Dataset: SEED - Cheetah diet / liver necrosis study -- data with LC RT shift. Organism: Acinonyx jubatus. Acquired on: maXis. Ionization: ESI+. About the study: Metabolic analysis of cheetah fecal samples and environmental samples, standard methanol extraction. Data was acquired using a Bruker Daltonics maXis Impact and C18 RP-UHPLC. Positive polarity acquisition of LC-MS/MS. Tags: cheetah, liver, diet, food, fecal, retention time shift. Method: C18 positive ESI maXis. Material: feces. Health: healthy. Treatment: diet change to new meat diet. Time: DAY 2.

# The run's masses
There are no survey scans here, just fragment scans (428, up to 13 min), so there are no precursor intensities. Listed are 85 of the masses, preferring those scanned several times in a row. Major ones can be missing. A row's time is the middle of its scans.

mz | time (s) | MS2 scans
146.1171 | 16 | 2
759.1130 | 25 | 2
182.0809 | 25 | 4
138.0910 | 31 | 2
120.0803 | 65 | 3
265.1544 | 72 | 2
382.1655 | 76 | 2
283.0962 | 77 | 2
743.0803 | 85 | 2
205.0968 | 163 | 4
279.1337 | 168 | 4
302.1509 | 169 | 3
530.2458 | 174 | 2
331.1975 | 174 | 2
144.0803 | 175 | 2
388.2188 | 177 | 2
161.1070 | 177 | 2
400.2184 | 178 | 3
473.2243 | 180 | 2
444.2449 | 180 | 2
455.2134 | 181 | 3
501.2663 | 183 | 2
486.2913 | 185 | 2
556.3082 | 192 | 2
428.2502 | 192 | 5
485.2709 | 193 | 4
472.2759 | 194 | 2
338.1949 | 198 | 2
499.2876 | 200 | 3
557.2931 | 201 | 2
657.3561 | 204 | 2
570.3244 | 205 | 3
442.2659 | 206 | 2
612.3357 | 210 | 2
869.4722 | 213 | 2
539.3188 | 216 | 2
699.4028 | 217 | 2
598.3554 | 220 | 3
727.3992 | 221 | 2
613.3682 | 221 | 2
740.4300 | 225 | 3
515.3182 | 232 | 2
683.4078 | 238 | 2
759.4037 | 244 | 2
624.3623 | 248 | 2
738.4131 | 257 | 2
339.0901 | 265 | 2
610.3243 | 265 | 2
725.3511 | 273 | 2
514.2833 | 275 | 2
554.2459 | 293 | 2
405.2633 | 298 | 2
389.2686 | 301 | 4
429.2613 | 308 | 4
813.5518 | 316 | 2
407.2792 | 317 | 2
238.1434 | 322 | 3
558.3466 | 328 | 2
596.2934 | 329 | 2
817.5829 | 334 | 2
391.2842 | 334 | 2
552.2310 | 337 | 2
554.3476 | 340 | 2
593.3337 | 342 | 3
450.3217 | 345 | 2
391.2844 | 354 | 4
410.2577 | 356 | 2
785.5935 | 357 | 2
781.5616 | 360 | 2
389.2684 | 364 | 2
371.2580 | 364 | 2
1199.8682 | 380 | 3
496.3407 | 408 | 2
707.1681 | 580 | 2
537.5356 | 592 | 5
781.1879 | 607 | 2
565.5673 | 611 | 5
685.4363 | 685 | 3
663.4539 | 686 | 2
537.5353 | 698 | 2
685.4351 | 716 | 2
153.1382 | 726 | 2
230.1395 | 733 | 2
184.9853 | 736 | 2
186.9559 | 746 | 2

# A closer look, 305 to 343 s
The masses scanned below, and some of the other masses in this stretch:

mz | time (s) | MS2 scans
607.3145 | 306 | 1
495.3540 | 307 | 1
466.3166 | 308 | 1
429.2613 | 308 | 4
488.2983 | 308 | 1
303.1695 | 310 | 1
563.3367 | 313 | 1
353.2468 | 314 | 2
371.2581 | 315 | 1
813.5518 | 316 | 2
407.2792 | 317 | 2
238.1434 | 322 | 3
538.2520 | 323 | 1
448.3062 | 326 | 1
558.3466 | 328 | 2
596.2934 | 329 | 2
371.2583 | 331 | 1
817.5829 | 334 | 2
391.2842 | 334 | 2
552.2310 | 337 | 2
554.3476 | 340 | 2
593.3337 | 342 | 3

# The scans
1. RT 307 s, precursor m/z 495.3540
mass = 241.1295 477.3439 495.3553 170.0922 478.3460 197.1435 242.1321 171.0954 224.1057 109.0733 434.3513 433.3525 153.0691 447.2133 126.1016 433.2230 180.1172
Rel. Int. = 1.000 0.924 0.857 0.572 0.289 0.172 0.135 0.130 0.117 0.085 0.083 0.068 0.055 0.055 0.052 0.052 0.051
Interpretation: Likely formula C26H46N4O5 ([M+H]+, ion C26H47N4O5+). (p = 0.97).
Chance of each structure for C26H46N4O5 [M+H]+:
- CCCCCCCCCCCCCC(O)CC(=O)NCCC(=O)NC(Cc1cncn1C)C(=O)O (in silico) (0.06)
- Cn1cncc1CC(NC(=O)CCNC(=O)CCCCCCCCCCCCCCCO)C(=O)O (in silico) (0.04)
- other (0.90)

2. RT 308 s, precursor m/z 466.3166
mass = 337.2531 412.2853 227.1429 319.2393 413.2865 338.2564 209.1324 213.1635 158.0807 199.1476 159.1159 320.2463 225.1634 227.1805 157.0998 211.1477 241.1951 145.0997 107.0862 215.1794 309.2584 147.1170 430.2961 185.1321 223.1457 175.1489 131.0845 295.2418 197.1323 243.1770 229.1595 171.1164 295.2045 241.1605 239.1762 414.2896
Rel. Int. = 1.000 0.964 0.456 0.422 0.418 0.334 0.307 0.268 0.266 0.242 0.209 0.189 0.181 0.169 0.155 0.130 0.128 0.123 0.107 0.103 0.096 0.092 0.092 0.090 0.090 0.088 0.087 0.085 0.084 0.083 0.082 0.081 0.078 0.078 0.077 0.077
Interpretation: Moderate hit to glycocholic acid, CC(CCC(=O)NCC(=O)O)C1CCC2C3C(O)CC4CC(O)CCC4(C)C3CC(O)C12C; C26H43NO6 as [M+H]+. The formula is firmer than the structure. The spectrum does not separate it from glycohyocholic acid (CC(CCC(=O)NCC(=O)O)C1CCC2C3C(O)C(O)C4CC(O)CCC4(C)C3CCC12C).

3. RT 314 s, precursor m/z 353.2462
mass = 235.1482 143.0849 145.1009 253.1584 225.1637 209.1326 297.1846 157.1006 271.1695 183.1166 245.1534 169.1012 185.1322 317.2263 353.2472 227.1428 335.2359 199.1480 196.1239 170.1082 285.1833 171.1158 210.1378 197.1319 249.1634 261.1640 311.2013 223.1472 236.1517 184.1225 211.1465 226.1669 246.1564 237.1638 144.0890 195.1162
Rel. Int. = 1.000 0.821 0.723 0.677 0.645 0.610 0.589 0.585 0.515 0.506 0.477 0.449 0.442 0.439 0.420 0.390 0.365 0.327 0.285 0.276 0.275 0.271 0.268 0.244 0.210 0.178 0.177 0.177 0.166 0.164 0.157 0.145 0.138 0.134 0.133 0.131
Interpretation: Ion formula C24H33O2+; adduct and structure open. Possibly formed in the source. (p = 1.00)

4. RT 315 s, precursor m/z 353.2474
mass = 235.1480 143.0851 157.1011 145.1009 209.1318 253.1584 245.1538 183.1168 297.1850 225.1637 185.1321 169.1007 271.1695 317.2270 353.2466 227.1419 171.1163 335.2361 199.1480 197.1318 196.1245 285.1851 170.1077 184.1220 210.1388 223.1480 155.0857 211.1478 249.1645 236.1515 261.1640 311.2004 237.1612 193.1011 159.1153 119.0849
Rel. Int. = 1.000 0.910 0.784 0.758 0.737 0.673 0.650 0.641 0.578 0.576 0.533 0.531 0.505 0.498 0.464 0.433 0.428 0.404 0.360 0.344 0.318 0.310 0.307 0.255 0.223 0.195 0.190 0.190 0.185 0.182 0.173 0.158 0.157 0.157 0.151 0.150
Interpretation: Ion formula C24H33O2+; adduct and structure open. Possibly formed in the source. (p = 1.00)

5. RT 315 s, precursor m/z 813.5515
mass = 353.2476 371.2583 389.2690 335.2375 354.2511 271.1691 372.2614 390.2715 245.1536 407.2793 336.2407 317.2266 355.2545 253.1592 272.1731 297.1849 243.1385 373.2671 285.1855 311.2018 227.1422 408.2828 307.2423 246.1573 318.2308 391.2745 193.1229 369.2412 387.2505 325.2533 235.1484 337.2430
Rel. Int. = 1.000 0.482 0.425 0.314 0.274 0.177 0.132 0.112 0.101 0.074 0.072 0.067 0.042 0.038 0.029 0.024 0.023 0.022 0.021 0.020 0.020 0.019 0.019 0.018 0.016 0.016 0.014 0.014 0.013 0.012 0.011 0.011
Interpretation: Ion formula C48H77O10+; adduct and structure open. (p = 1.00)

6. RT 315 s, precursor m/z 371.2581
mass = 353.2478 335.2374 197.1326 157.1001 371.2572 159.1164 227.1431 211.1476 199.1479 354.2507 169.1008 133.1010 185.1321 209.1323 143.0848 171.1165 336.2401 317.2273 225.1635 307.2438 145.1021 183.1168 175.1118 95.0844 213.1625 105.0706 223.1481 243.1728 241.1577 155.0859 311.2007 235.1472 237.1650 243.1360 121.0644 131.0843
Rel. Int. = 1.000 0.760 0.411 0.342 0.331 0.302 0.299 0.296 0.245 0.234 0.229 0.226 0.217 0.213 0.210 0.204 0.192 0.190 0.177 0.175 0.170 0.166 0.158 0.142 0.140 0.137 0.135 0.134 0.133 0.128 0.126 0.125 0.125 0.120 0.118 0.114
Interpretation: Ion formula C24H35O3+; adduct and structure open. Possibly formed in the source. (p = 1.00)

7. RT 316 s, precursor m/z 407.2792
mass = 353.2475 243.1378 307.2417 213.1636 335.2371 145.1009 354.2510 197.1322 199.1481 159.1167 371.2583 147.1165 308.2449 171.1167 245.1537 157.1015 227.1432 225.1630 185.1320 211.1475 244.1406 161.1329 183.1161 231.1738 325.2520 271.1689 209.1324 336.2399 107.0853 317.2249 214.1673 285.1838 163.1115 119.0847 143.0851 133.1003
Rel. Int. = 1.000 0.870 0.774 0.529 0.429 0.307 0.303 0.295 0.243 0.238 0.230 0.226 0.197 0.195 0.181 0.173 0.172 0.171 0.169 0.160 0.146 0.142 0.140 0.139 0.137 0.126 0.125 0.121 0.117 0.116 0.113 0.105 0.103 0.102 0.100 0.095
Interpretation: 3-alpha-7-beta-12-keto, C24H38O5, [M+H]+, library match (level 2). SMILES CC(CCC(=O)O)C1CCC2C3C(O)CC4CC(O)CCC4(C)C3CC(=O)C12C Isomers are not excluded.

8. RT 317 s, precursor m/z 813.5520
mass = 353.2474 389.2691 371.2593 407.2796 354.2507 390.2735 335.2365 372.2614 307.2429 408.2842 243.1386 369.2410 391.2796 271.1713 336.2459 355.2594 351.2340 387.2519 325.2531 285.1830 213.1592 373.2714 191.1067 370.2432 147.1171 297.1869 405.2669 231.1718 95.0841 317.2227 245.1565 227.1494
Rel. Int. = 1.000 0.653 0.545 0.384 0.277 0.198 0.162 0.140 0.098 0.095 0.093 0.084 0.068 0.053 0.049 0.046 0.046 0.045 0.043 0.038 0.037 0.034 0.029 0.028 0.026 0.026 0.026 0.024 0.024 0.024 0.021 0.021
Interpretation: Elutes with scan 7, and the two masses fit one molecule, C24H38O5, as [M+H]+ there and [2M+H]+ here. The ion is then C48H77O10+.

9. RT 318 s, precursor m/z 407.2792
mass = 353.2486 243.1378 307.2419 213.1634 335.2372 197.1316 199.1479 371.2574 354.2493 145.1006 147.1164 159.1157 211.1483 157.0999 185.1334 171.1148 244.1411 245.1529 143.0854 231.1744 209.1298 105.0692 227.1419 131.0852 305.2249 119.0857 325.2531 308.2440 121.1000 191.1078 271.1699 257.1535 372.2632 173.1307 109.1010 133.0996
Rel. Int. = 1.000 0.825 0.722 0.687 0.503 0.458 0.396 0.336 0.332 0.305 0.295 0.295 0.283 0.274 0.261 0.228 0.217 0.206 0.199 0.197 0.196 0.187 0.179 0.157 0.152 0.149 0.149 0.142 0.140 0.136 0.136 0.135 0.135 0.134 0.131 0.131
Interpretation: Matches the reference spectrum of 3-alpha-7-beta-12-keto. Formula C24H38O5, ion [M+H]+, structure CC(CCC(=O)O)C1CCC2C3C(O)CC4CC(O)CCC4(C)C3CC(=O)C12C.

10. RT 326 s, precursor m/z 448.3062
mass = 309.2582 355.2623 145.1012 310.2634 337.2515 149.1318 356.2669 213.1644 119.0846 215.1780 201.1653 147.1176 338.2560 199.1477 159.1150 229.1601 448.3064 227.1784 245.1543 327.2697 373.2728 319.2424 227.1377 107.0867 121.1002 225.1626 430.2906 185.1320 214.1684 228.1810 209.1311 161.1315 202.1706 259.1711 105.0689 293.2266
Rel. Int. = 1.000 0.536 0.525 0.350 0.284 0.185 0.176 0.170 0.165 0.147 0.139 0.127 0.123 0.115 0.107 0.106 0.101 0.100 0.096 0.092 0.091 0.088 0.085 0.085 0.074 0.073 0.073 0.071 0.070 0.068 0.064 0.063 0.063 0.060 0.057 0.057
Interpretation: Ion formula C26H42NO5+; adduct and structure open. (p = 1.00)

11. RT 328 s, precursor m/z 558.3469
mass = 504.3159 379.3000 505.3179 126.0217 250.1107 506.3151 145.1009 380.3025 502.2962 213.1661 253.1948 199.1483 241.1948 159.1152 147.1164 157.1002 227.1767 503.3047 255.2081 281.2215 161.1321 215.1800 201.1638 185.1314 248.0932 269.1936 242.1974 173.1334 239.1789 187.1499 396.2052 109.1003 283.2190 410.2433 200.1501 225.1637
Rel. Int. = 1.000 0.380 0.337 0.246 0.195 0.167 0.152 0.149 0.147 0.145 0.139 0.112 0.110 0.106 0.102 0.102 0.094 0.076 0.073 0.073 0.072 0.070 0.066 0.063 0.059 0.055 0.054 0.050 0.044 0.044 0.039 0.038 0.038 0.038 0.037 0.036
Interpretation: Likely formula C29H51NO7S ([M+H]+, ion C29H52NO7S+). (p = 0.90).
Chance of each structure for C29H51NO7S [M+H]+:
- CC(CCCC(C)C1CCC2C3C(O)CC4CC(O)CCC4(C)C3CC(O)C12C)C(=O)NCCS(=O)(=O)O (0.44)
- other (0.56)

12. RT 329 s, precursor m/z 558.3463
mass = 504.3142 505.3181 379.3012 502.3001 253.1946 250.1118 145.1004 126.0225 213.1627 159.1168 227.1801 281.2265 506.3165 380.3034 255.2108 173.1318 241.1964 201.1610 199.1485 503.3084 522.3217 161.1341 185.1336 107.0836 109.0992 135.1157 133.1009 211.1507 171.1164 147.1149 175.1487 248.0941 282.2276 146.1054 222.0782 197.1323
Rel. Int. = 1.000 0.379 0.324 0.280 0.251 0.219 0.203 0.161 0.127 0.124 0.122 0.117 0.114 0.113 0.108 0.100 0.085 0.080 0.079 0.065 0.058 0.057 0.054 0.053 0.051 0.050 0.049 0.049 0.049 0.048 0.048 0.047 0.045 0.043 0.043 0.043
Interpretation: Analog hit: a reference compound | CC(CCC(O)C(C)C(=O)NCCS(=O)(=O)O)C1CCC2C3C(O)CC4CC(O)CCC4(C)C3CC(O)C12C | [M+H]+ | delta -15.9949 | -O. (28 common, 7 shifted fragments) Likely C29H51NO7S, observed as [M+H]+. The formula is firmer than the structure.

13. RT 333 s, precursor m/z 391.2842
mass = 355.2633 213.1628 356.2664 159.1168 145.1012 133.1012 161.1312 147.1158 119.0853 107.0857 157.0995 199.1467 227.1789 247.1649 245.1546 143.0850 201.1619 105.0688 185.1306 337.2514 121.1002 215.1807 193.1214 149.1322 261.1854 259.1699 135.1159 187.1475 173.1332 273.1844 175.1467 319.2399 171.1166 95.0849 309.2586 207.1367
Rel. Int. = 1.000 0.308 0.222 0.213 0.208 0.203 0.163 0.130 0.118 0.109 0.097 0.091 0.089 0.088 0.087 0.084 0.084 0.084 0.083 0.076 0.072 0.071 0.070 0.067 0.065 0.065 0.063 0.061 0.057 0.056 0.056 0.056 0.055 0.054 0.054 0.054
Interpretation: C24H40O5, seen as [M+H-H2O]+. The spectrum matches cholic acid, CC(CCC(=O)O)C1CCC2C3C(O)CC4CC(O)CCC4(C)C3CC(O)C12C (MSI level 2).

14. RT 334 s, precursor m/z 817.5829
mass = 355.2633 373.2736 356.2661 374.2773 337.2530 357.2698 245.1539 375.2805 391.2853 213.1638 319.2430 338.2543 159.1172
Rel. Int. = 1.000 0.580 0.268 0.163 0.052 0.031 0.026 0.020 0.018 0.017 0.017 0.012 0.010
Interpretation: Appears at about the same time as scan 13, and the two masses fit one molecule, C24H40O5, as [M+H-H2O]+ there and [2M+H]+ here. So this ion is probably C48H81O10+.

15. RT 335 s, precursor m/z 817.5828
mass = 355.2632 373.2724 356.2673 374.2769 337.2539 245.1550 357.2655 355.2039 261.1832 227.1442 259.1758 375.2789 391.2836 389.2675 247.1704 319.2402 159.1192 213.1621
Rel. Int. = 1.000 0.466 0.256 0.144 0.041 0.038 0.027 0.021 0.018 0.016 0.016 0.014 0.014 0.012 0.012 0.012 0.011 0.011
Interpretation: Comes out with scan 13, and together they fit one molecule, C24H40O5, as [M+H-H2O]+ there and [2M+H]+ here. So this ion is probably C48H81O10+.

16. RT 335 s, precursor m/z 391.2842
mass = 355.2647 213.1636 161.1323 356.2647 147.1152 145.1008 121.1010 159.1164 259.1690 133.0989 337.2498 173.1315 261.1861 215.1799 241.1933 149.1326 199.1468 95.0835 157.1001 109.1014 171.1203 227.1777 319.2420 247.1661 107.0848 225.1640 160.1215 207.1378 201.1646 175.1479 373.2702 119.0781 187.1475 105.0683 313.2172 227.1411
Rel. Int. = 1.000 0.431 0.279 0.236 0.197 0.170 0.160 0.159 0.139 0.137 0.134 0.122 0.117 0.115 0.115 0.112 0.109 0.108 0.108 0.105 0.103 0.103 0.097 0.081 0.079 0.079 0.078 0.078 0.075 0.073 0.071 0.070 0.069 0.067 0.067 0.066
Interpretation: [M+H-H2O]+ of cholic acid (C24H40O5); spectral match. CC(CCC(=O)O)C1CCC2C3C(O)CC4CC(O)CCC4(C)C3CC(O)C12C Ambiguous: Muricholic acid (CC(CCC(=O)O)C1CCC2C3C(O)C(O)C4CC(O)CCC4(C)C3CCC12C) fits too.

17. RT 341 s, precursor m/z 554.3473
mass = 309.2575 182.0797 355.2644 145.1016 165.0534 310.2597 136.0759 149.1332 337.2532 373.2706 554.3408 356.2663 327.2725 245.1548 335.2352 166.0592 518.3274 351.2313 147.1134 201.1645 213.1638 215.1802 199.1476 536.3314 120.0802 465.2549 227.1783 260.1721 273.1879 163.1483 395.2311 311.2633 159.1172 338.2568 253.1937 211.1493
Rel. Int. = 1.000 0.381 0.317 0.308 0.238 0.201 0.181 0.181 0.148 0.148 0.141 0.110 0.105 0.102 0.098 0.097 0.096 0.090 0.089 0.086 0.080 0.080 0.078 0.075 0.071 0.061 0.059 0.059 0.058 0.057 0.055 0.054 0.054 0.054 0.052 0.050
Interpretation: Likely formula C33H47NO6 ([M+H]+, ion C33H48NO6+). (p = 0.90). Likely class: Steroids and steroid derivatives.
Chance of each structure for C33H47NO6 [M+H]+:
- CC(CCC(=O)NC(Cc1ccc(O)cc1)C(=O)O)C1CCC2C3CCC4CC(O)CCC4(C)C3CC(=O)C12C (in silico) (0.19)
- other (0.81)

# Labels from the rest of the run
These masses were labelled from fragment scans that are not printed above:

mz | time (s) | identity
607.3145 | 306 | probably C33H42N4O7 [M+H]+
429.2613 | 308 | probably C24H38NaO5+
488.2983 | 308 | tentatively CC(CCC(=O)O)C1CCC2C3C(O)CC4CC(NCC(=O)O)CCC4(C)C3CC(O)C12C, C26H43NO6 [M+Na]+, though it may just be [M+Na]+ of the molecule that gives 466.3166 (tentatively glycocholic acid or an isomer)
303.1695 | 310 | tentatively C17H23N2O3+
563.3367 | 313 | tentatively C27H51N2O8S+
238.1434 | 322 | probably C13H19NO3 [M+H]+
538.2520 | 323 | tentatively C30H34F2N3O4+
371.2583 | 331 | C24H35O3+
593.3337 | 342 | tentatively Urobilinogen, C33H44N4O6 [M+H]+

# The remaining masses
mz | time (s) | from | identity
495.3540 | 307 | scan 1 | probably C26H46N4O5 [M+H]+
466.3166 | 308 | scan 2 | tentatively glycocholic acid or an isomer, C26H43NO6 [M+H]+
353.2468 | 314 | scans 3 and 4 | C24H33O2+
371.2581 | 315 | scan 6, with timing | probably [M+H-2H2O]+ of the molecule that gives 407.2792 (putatively 3-alpha-7-beta-12-keto)
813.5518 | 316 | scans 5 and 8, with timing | probably [2M+H]+ of the molecule that gives 407.2792 (putatively 3-alpha-7-beta-12-keto)
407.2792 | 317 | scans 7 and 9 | putatively 3-alpha-7-beta-12-keto, C24H38O5 [M+H]+
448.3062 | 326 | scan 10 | C26H42NO5+
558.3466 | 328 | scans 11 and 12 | probably C29H51NO7S [M+H]+
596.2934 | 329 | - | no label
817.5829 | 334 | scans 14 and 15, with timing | probably [2M+H]+ of the molecule that gives 391.2842 (putatively cholic acid)
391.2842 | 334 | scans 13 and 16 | putatively cholic acid, C24H40O5 [M+H-H2O]+
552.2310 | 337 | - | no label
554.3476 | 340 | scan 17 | probably C33H47NO6 [M+H]+

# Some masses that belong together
- At 317 s, 3 masses probably come from one molecule, putatively 3-alpha-7-beta-12-keto (C24H38O5): 407.2792 [M+H]+, 371.2581 [M+H-2H2O]+ and 813.5518 [2M+H]+.
- At 334 s, 2 masses probably come from one molecule, putatively cholic acid (C24H40O5): 391.2842 [M+H-H2O]+ and 817.5829 [2M+H]+.